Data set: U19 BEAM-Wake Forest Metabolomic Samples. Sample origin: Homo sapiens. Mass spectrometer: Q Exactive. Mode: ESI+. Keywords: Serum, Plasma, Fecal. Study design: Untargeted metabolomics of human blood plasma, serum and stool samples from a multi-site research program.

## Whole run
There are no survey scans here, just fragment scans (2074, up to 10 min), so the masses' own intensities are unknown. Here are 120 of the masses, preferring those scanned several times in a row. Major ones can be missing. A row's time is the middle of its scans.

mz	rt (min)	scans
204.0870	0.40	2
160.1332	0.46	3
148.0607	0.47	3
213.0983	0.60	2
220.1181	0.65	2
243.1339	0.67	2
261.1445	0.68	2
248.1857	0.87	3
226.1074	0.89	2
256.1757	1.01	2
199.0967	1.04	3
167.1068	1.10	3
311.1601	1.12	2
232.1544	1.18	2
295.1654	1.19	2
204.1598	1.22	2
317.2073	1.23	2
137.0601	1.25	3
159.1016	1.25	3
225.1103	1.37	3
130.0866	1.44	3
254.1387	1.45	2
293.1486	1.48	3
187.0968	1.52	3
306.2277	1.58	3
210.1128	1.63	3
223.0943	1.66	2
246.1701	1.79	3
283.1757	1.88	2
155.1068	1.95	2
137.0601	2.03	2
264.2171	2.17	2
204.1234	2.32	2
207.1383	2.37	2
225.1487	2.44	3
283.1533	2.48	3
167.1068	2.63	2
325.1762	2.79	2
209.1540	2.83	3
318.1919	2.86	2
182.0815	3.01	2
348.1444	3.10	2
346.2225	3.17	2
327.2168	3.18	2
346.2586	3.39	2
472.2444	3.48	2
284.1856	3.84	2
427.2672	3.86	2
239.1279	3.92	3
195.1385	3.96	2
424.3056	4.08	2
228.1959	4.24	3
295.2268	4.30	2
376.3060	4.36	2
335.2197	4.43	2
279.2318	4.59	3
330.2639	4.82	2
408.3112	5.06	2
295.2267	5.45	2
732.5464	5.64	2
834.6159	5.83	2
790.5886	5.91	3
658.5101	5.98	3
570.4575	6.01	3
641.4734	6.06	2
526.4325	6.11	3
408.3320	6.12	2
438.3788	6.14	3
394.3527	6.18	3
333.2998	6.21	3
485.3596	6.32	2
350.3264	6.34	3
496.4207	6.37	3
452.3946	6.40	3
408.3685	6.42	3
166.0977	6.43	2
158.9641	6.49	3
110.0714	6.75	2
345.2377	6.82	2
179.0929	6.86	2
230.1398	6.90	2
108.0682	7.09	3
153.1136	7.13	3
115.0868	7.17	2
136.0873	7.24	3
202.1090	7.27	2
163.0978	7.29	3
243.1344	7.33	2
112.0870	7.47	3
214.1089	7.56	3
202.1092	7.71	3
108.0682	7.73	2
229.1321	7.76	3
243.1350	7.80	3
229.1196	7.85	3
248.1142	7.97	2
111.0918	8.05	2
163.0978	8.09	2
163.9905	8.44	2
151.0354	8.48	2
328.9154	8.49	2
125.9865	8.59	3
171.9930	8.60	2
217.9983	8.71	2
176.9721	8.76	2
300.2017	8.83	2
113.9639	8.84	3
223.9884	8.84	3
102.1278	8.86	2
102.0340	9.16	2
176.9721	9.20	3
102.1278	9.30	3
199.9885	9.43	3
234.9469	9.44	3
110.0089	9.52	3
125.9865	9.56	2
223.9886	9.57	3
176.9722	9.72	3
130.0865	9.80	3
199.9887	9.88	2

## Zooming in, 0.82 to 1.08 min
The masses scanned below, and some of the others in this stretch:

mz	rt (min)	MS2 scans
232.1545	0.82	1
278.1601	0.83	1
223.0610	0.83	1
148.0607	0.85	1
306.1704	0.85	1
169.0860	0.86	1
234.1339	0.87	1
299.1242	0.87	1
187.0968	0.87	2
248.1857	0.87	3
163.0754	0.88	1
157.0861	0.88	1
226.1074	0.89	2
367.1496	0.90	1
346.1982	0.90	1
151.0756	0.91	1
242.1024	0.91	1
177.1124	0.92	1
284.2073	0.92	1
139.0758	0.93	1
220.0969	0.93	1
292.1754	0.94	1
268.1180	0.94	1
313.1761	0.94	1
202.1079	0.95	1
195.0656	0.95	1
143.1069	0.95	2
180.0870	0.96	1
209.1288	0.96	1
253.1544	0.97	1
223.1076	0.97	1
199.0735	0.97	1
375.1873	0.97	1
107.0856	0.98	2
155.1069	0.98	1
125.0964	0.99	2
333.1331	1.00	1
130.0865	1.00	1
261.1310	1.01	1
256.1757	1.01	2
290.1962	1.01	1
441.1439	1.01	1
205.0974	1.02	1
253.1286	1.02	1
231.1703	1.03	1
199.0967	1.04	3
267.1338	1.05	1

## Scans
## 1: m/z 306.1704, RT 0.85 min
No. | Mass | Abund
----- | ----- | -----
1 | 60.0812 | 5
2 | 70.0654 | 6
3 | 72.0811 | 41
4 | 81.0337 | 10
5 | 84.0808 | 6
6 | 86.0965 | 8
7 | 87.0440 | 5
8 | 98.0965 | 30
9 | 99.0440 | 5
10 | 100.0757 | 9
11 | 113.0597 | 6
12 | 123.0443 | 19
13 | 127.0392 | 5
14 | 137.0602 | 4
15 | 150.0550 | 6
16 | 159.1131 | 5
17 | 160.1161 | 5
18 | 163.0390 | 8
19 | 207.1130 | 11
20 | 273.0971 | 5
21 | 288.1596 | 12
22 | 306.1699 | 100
Ion formula probably C17H24NO4+. This scan alone may not settle the call.
Annotated peaks:
- m/z 60.0812 C3H10N+
- m/z 70.0654 C4H8N+
- m/z 72.0811 C4H10N+
- m/z 81.0337 C5H5O+
- m/z 84.0808 C5H10N+
- m/z 86.0965 C5H12N+
- m/z 87.0440 C4H7O2+
- m/z 98.0965 C6H12N+
- m/z 99.0440 C5H7O2+
- m/z 100.0757 C5H10NO+
- m/z 113.0597 C6H9O2+
- m/z 123.0443 C7H7O2+
- m/z 127.0392 C6H7O3+
- m/z 137.0602 C8H9O2+
- m/z 150.0550 C8H8NO2+
- m/z 163.0390 C9H7O3+
- m/z 288.1596 C17H22NO3+
- m/z 306.1699 precursor

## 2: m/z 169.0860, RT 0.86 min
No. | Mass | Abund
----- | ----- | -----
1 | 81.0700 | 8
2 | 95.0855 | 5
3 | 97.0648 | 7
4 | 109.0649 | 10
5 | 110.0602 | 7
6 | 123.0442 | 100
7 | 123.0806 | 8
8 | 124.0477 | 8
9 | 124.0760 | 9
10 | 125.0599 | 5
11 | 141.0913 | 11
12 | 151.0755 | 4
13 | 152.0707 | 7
Composition C9H13O3+; not identified further.
Annotated peaks:
- m/z 81.0700 C6H9+
- m/z 95.0855 C7H11+
- m/z 97.0648 C6H9O+
- m/z 109.0649 C7H9O+
- m/z 123.0442 C7H7O2+
- m/z 123.0806 C8H11O+
- m/z 125.0599 C7H9O2+
- m/z 141.0913 C8H13O2+
- m/z 151.0755 C9H11O2+

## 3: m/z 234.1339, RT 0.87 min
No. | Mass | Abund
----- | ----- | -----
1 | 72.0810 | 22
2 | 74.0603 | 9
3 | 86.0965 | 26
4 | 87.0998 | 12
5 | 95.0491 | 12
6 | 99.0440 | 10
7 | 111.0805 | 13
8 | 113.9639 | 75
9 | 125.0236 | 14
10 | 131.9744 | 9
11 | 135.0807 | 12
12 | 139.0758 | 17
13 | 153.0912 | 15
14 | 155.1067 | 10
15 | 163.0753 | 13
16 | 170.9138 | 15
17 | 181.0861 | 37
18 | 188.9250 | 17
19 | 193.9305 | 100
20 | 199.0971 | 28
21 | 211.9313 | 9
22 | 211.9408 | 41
Composition C10H20NO5+; not identified further.

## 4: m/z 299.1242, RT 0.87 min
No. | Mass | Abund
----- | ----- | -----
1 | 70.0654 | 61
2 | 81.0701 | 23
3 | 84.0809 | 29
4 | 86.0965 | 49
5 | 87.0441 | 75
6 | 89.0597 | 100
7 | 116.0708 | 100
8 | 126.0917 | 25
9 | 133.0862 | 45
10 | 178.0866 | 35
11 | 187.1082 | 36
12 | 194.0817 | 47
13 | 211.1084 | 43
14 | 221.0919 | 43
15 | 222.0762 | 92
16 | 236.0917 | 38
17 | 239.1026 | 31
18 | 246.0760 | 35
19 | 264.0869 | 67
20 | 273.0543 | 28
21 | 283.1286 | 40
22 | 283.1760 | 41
Likely formula C13H15NO6 ([M+NH4]+, ion C13H19N2O6+).
Annotated peaks:
- m/z 70.0654 C4H8N+
- m/z 81.0701 C6H9+
- m/z 84.0809 C5H10N+
- m/z 86.0965 C5H12N+
- m/z 87.0441 C4H7O2+
- m/z 89.0597 C4H9O2+
- m/z 116.0708 C5H10NO2+
- m/z 126.0917 C7H12NO+
- m/z 133.0862 C6H13O3+
- m/z 178.0866 C10H12NO2+
- m/z 187.1082 C8H15N2O3+
- m/z 194.0817 C10H12NO3+
- m/z 211.1084 C10H15N2O3+
- m/z 221.0919 C11H13N2O3+
- m/z 222.0762 C11H12NO4+
- m/z 236.0917 C12H14NO4+
- m/z 239.1026 C11H15N2O4+
- m/z 246.0760 C13H12NO4+
- m/z 264.0869 C13H14NO5+

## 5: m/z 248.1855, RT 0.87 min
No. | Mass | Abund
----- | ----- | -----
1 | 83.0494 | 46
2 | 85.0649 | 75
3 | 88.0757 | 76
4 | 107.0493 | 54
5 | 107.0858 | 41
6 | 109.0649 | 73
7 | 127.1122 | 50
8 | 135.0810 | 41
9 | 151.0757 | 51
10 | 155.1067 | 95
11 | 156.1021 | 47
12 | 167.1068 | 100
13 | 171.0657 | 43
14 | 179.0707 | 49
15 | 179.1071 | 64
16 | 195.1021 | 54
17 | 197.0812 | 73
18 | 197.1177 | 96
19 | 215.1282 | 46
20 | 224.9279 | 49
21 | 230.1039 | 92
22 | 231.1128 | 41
Ion formula probably C12H26NO4+.

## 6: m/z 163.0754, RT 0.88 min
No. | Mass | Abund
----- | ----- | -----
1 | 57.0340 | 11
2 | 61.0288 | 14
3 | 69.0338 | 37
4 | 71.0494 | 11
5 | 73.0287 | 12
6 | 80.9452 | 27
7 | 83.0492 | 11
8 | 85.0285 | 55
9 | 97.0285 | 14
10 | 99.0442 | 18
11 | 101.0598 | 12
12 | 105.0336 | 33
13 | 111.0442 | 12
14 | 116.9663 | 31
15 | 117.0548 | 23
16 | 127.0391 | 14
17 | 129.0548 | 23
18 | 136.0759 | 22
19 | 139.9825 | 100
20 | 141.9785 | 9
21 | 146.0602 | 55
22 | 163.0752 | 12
Ion formula probably C10H11O2+.

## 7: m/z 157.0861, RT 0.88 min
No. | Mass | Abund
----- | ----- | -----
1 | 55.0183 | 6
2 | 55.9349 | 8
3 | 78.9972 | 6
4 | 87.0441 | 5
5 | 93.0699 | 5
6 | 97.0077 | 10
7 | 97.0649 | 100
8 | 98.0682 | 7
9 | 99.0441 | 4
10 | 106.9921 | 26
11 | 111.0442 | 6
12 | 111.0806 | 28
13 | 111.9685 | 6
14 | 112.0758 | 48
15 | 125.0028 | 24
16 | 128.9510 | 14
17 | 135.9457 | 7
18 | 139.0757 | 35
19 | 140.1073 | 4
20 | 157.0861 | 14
Likely formula C8H12O3 ([M+H]+, ion C8H13O3+).
Annotated peaks:
- m/z 55.0183 C3H3O+
- m/z 87.0441 C4H7O2+
- m/z 93.0699 C7H9+
- m/z 97.0649 C6H9O+
- m/z 99.0441 C5H7O2+
- m/z 111.0442 C6H7O2+
- m/z 111.0806 C7H11O+
- m/z 139.0757 C8H11O2+
- m/z 157.0861 precursor

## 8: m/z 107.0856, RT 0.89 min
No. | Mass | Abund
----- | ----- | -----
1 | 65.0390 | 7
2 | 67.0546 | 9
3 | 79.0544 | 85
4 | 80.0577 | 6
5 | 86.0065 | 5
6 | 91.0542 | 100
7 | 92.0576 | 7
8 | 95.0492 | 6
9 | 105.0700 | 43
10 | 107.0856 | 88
Composition C8H11+; not identified further.
Chance of each structure for C8H12O [M+H-H2O]+:
- 2,5-dimethylcyclohexa-2,4-dien-1-ol, CC1=CC=C(C)C(O)C1: 0.07
- 1,5-dimethylcyclohexa-2,4-dien-1-ol, CC1=CC=CC(C)(O)C1: 0.06
- 1,4-dimethylcyclohexa-2,4-dien-1-ol, CC1=CCC(C)(O)C=C1: 0.05
- something else: 0.82
Annotated peaks:
- m/z 65.0390 C5H5+
- m/z 67.0546 C5H7+
- m/z 79.0544 C6H7+
- m/z 91.0542 C7H7+
- m/z 107.0856 precursor

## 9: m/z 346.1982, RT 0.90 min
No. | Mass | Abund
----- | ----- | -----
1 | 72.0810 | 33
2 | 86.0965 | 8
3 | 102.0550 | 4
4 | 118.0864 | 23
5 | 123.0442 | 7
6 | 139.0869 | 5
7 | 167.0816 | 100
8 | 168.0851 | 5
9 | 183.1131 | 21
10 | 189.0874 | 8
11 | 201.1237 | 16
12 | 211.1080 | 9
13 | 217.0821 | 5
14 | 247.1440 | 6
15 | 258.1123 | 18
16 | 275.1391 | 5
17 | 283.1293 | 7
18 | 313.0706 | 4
Tentatively Glu-Val-Val, CC(C)C(NC(=O)C(NC(=O)C(N)CCC(=O)O)C(C)C)C(=O)O or a related isomer (C15H27N3O6, [M+H]+). Likely class: Polypeptides.
Chance of each structure for C15H27N3O6 [M+H]+:
- Glu-Val-Val, CC(C)C(NC(=O)C(NC(=O)C(N)CCC(=O)O)C(C)C)C(=O)O: 0.41
- something else: 0.59
Annotated peaks:
- m/z 72.0810 C4H10N+
- m/z 86.0965 C5H12N+
- m/z 102.0550 C4H8NO2+
- m/z 118.0864 C5H12NO2+
- m/z 123.0442 C7H7O2+
- m/z 139.0869 C7H11N2O+
- m/z 167.0816 C8H11N2O2+
- m/z 183.1131 C9H15N2O2+
- m/z 189.0874 C7H13N2O4+
- m/z 201.1237 C9H17N2O3+
- m/z 211.1080 C10H15N2O3+
- m/z 217.0821 C8H13N2O5+
- m/z 247.1440 C14H19N2O2+
- m/z 275.1391 C15H19N2O3+
- m/z 283.1293 C13H19N2O5+

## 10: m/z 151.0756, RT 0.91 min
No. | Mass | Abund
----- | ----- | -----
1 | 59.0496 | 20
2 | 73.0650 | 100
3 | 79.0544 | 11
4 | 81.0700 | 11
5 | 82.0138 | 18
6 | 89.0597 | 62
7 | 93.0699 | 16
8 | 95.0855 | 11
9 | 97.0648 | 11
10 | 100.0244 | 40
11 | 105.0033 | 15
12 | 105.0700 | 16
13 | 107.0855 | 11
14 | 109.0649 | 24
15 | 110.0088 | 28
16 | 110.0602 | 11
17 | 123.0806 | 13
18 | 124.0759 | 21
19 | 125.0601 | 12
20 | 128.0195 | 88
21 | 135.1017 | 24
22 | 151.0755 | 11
Likely formula C9H10O2 ([M+H]+, ion C9H11O2+).

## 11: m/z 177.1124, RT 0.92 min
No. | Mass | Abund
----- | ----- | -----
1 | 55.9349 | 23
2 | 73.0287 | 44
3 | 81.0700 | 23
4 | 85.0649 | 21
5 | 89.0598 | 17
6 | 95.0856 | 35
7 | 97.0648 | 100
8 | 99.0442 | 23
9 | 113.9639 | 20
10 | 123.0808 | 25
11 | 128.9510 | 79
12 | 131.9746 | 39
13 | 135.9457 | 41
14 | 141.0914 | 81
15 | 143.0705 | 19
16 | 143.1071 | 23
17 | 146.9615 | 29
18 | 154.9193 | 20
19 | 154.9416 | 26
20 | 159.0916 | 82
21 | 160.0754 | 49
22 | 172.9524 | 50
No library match. No confident formula. Losses from the precursor: 2 H2O to 141.0914, 3 H2O to 123.0808. Small ions: 143.1071 C8H15O2+, 89.0598 C4H9O2+, 85.0649 C5H9O+, 73.0287 C3H5O2+.

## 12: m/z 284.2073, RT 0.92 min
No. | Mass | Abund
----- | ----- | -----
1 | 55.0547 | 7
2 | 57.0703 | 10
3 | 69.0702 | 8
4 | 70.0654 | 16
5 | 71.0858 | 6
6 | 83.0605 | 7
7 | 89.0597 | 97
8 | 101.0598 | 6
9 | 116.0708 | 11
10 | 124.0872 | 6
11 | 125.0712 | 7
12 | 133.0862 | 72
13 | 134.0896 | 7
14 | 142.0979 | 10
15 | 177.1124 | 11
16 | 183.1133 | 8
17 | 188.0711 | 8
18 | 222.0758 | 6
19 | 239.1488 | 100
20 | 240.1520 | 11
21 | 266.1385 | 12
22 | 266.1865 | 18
Ion formula probably C12H30NO6+.
Annotated peaks:
- m/z 55.0547 C4H7+
- m/z 57.0703 C4H9+
- m/z 69.0702 C5H9+
- m/z 71.0858 C5H11+
- m/z 89.0597 C4H9O2+
- m/z 101.0598 C5H9O2+
- m/z 133.0862 C6H13O3+
- m/z 239.1488 C10H23O6+

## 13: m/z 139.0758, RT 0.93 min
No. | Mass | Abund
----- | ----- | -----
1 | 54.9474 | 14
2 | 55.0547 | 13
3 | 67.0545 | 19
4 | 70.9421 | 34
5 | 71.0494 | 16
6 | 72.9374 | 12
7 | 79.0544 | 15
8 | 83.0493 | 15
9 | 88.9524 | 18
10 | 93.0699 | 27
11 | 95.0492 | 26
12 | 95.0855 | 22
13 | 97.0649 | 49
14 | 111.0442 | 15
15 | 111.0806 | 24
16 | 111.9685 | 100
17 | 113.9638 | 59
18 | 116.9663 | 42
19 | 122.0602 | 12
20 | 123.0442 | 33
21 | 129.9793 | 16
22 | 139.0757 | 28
Comes out with scan 7, and the two masses fit one molecule, C8H12O3, as [M+H]+ there and [M+H-H2O]+ here. The ion is then C8H11O2+.

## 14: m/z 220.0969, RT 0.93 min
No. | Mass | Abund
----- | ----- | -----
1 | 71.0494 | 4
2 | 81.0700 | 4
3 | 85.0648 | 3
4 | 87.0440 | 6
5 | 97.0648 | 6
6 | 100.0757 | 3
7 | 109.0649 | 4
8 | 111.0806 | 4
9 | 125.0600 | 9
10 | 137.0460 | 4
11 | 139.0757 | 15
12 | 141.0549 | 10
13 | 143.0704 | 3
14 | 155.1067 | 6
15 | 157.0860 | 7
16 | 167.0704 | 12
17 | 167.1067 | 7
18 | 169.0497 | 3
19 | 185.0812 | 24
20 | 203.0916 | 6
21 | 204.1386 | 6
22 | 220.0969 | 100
Composition C12H14NO3+; not identified further. This scan alone may not settle the call.
Annotated peaks:
- m/z 71.0494 C4H7O+
- m/z 81.0700 C6H9+
- m/z 85.0648 C5H9O+
- m/z 87.0440 C4H7O2+
- m/z 97.0648 C6H9O+
- m/z 100.0757 C5H10NO+
- m/z 109.0649 C7H9O+
- m/z 111.0806 C7H11O+
- m/z 125.0600 C7H9O2+
- m/z 139.0757 C8H11O2+
- m/z 141.0549 C7H9O3+
- m/z 143.0704 C7H11O3+
- m/z 167.0704 C9H11O3+
- m/z 220.0969 precursor

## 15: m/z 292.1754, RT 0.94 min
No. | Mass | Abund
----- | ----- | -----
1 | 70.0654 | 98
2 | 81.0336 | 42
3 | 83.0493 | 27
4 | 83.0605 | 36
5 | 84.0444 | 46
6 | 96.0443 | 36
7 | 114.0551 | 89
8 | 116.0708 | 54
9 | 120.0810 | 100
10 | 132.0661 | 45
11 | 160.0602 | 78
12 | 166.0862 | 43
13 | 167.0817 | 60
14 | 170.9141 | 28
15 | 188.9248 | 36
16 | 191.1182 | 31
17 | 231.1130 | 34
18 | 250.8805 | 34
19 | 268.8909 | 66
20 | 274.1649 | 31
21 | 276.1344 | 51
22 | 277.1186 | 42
Ion formula probably C13H26NO6+. This scan alone may not settle the call.
Chance of each structure for C13H25NO6 [M+H]+:
- CC(C)CCOCCOCCN(CC(=O)O)CC(=O)O: 0.11
- something else: 0.89
Annotated peaks:
- m/z 70.0654 C4H8N+
- m/z 81.0336 C5H5O+
- m/z 83.0493 C5H7O+
- m/z 84.0444 C4H6NO+
- m/z 96.0443 C5H6NO+
- m/z 114.0551 C5H8NO2+
- m/z 116.0708 C5H10NO2+
- m/z 120.0810 C8H10N+
- m/z 132.0661 C5H10NO3+
- m/z 160.0602 C6H10NO4+
- m/z 274.1649 C13H24NO5+

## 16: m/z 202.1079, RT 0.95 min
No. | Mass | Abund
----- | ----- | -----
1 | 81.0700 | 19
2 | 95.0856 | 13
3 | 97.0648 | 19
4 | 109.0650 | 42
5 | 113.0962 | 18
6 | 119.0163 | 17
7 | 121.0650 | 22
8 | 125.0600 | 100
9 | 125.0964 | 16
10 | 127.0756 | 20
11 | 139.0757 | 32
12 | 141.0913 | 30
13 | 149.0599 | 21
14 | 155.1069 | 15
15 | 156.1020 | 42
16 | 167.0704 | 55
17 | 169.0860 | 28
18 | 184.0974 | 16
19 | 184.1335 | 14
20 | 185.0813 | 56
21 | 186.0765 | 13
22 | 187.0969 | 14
Composition C9H16NO4+; not identified further.
Annotated peaks:
- m/z 81.0700 C6H9+
- m/z 95.0856 C7H11+
- m/z 97.0648 C6H9O+
- m/z 109.0650 C7H9O+
- m/z 113.0962 C7H13O+
- m/z 121.0650 C8H9O+
- m/z 125.0600 C7H9O2+
- m/z 125.0964 C8H13O+
- m/z 127.0756 C7H11O2+
- m/z 139.0757 C8H11O2+
- m/z 141.0913 C8H13O2+
- m/z 149.0599 C9H9O2+
- m/z 156.1020 C8H14NO2+
- m/z 167.0704 C9H11O3+
- m/z 184.0974 C9H14NO3+
- m/z 185.0813 C9H13O4+
- m/z 186.0765 C8H12NO4+

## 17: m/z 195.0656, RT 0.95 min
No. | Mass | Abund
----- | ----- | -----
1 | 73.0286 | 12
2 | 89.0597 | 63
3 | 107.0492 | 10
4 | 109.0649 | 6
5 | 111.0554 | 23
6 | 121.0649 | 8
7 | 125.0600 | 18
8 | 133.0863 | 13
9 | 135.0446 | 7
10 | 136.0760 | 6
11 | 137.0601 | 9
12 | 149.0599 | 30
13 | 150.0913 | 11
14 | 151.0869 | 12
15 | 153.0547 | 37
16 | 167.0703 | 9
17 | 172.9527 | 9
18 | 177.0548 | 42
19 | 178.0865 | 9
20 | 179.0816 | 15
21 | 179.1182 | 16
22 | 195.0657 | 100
Composition C10H11O4+; not identified further.
Annotated peaks:
- m/z 73.0286 C3H5O2+
- m/z 107.0492 C7H7O+
- m/z 109.0649 C7H9O+
- m/z 121.0649 C8H9O+
- m/z 125.0600 C7H9O2+
- m/z 135.0446 C8H7O2+
- m/z 137.0601 C8H9O2+
- m/z 149.0599 C9H9O2+
- m/z 153.0547 C8H9O3+
- m/z 167.0703 C9H11O3+
- m/z 177.0548 C10H9O3+
- m/z 195.0657 precursor

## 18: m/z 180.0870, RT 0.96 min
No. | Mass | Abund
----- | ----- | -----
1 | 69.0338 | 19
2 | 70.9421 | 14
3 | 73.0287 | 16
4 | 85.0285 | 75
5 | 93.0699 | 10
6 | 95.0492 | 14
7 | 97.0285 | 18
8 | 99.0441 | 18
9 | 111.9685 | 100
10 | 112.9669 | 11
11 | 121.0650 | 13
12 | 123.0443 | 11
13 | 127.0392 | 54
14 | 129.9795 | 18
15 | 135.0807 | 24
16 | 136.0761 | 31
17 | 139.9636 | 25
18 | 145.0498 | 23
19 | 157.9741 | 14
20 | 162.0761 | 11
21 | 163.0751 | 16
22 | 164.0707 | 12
Likely formula C6H10O5 ([M+NH4]+, ion C6H14NO5+).

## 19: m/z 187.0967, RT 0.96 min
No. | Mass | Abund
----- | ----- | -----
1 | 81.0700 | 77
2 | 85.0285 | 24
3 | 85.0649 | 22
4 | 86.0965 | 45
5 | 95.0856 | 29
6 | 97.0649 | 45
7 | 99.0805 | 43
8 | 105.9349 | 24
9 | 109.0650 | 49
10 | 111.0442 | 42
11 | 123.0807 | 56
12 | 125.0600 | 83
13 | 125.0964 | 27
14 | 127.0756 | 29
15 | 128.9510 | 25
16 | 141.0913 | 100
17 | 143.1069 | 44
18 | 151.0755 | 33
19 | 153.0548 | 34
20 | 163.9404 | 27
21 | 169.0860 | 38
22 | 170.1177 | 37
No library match. No confident formula. Losses from the precursor: H2O to 169.0860, CO2 to 143.1069, CH2O2 to 141.0913, CH2O2 + H2O to 123.0807. Small ions: 143.1069 C8H15O2+, 141.0913 C8H13O2+, 127.0756 C7H11O2+, 125.0964 C8H13O+, 125.0600 C7H9O2+, 123.0807 C8H11O+, 111.0442 C6H7O2+, 109.0650 C7H9O+, 99.0805 C6H11O+, 97.0649 C6H9O+, 95.0856 C7H11+, 85.0649 C5H9O+, 85.0285 C4H5O2+, 81.0700 C6H9+.

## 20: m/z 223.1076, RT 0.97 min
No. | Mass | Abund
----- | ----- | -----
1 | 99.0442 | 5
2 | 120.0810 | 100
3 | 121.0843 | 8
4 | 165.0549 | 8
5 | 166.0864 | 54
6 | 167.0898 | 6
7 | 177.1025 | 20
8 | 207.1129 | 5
Level 2: Glycyl-L-phenylalanine | C11H14N2O3 | [M+H]+ | NCC(=O)NC(Cc1ccccc1)C(=O)O. Compound class: Organic acids and derivatives > Carboxylic acids and derivatives.
Annotated peaks:
- m/z 120.0810 C8H10N+ phenylalanine immonium
- m/z 165.0549 C9H9O3+
- m/z 166.0864 C9H12NO2+ (piece *NC(Cc1ccccc1)C(=O)O)
- m/z 177.1025 C10H13N2O+

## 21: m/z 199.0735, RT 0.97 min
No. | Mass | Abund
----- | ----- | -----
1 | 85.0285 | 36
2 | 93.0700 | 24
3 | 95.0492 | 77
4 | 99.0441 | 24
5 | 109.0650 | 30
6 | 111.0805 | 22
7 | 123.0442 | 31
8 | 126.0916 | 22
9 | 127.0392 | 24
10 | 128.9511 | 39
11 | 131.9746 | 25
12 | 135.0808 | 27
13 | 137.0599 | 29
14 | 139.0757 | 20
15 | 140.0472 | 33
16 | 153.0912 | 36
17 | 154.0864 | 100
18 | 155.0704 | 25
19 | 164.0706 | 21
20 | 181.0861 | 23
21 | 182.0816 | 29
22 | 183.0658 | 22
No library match. No confident formula. Small ions: 137.0599 C8H9O2+, 135.0808 C9H11O+, 127.0392 C6H7O3+, 123.0442 C7H7O2+, 111.0805 C7H11O+, 109.0650 C7H9O+, 99.0441 C5H7O2+, 95.0492 C6H7O+, 93.0700 C7H9+, 85.0285 C4H5O2+.

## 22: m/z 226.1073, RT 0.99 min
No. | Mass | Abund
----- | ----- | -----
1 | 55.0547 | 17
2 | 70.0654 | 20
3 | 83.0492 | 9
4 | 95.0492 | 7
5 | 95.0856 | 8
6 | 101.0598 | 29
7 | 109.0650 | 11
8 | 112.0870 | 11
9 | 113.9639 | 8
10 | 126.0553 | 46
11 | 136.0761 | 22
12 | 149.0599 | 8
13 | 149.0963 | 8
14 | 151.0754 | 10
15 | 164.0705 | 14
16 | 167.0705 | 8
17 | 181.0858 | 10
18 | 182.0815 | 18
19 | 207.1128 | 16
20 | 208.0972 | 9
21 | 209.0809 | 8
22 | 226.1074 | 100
Likely formula C11H15NO4 ([M+H]+, ion C11H16NO4+).
Annotated peaks:
- m/z 55.0547 C4H7+
- m/z 70.0654 C4H8N+
- m/z 83.0492 C5H7O+
- m/z 95.0492 C6H7O+
- m/z 95.0856 C7H11+
- m/z 101.0598 C5H9O2+
- m/z 109.0650 C7H9O+
- m/z 126.0553 C6H8NO2+
- m/z 136.0761 C8H10NO+
- m/z 149.0599 C9H9O2+
- m/z 149.0963 C10H13O+
- m/z 151.0754 C9H11O2+
- m/z 164.0705 C9H10NO2+
- m/z 167.0705 C9H11O3+
- m/z 181.0858 C10H13O3+
- m/z 182.0815 C9H12NO3+
- m/z 208.0972 C11H14NO3+
- m/z 209.0809 C11H13O4+
- m/z 226.1074 precursor

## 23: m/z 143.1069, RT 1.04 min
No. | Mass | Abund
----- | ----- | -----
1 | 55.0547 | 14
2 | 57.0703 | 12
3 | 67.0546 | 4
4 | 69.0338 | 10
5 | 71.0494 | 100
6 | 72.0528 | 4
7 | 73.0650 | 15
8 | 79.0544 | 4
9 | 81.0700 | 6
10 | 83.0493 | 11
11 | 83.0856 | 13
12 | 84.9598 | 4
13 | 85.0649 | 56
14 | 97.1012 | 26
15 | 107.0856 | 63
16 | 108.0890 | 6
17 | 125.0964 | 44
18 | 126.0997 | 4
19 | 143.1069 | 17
Composition C8H15O2+; not identified further.
Annotated peaks:
- m/z 55.0547 C4H7+
- m/z 57.0703 C4H9+
- m/z 67.0546 C5H7+
- m/z 69.0338 C4H5O+
- m/z 71.0494 C4H7O+
- m/z 73.0650 C4H9O+
- m/z 79.0544 C6H7+
- m/z 81.0700 C6H9+
- m/z 83.0493 C5H7O+
- m/z 83.0856 C6H11+
- m/z 85.0649 C5H9O+
- m/z 97.1012 C7H13+
- m/z 107.0856 C8H11+
- m/z 125.0964 C8H13O+
- m/z 143.1069 precursor

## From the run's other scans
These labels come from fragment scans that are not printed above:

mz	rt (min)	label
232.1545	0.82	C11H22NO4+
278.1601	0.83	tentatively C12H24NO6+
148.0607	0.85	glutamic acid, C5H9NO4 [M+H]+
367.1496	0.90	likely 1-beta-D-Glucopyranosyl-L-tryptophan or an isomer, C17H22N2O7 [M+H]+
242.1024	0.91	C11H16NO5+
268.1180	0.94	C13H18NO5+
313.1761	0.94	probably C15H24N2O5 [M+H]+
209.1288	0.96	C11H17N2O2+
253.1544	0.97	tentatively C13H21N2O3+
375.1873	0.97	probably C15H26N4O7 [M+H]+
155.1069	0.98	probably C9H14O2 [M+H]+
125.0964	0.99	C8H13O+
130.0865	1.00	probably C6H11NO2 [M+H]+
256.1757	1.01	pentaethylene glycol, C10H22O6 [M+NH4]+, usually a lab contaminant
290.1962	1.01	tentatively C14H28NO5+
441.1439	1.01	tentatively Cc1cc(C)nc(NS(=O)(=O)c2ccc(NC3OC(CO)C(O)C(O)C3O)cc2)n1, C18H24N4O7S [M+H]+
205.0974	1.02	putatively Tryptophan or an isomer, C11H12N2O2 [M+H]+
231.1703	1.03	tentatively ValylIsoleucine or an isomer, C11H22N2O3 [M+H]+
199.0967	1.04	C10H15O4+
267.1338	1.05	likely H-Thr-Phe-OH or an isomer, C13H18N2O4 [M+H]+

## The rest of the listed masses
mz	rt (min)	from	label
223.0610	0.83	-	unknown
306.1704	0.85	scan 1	tentatively C17H24NO4+
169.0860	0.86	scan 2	C9H13O3+
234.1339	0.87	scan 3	probably C10H20NO5+
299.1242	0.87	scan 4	probably C13H15NO6 [M+NH4]+
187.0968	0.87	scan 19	unknown
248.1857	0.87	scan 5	tentatively C12H26NO4+
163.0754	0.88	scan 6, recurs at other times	tentatively C10H11O2+ (perhaps background, or a peak's tail)
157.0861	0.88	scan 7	probably C8H12O3 [M+H]+
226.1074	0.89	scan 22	probably C11H15NO4 [M+H]+
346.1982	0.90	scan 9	tentatively Glu-Val-Val or an isomer, C15H27N3O6 [M+H]+
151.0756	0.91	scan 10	probably C9H10O2 [M+H]+
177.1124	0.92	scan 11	unknown
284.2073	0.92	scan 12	tentatively C12H30NO6+
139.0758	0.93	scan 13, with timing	probably [M+H-H2O]+ of the molecule that gives 157.0861 (C8H12O3)
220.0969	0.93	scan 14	probably C12H14NO3+
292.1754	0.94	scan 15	tentatively C13H26NO6+
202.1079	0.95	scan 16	C9H16NO4+
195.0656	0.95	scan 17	C10H11O4+
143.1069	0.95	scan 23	C8H15O2+
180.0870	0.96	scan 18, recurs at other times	probably C6H10O5 [M+NH4]+ (perhaps background, or a peak's tail)
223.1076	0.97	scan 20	putatively Glycyl-L-phenylalanine, C11H14N2O3 [M+H]+
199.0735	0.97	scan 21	unknown
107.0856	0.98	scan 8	C8H11+
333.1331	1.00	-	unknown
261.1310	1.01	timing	probably [M+Na]+ of the molecule that gives 256.1757 (pentaethylene glycol), usually a lab contaminant
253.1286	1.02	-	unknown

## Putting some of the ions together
- At 0.88 min, 2 masses probably come from one molecule, C8H12O3: 157.0861 [M+H]+ and 139.0758 [M+H-H2O]+.
- At 1.01 min, 2 masses probably come from one molecule, pentaethylene glycol (C10H22O6), usually a lab contaminant: 256.1757 [M+NH4]+ and 261.1310 [M+Na]+.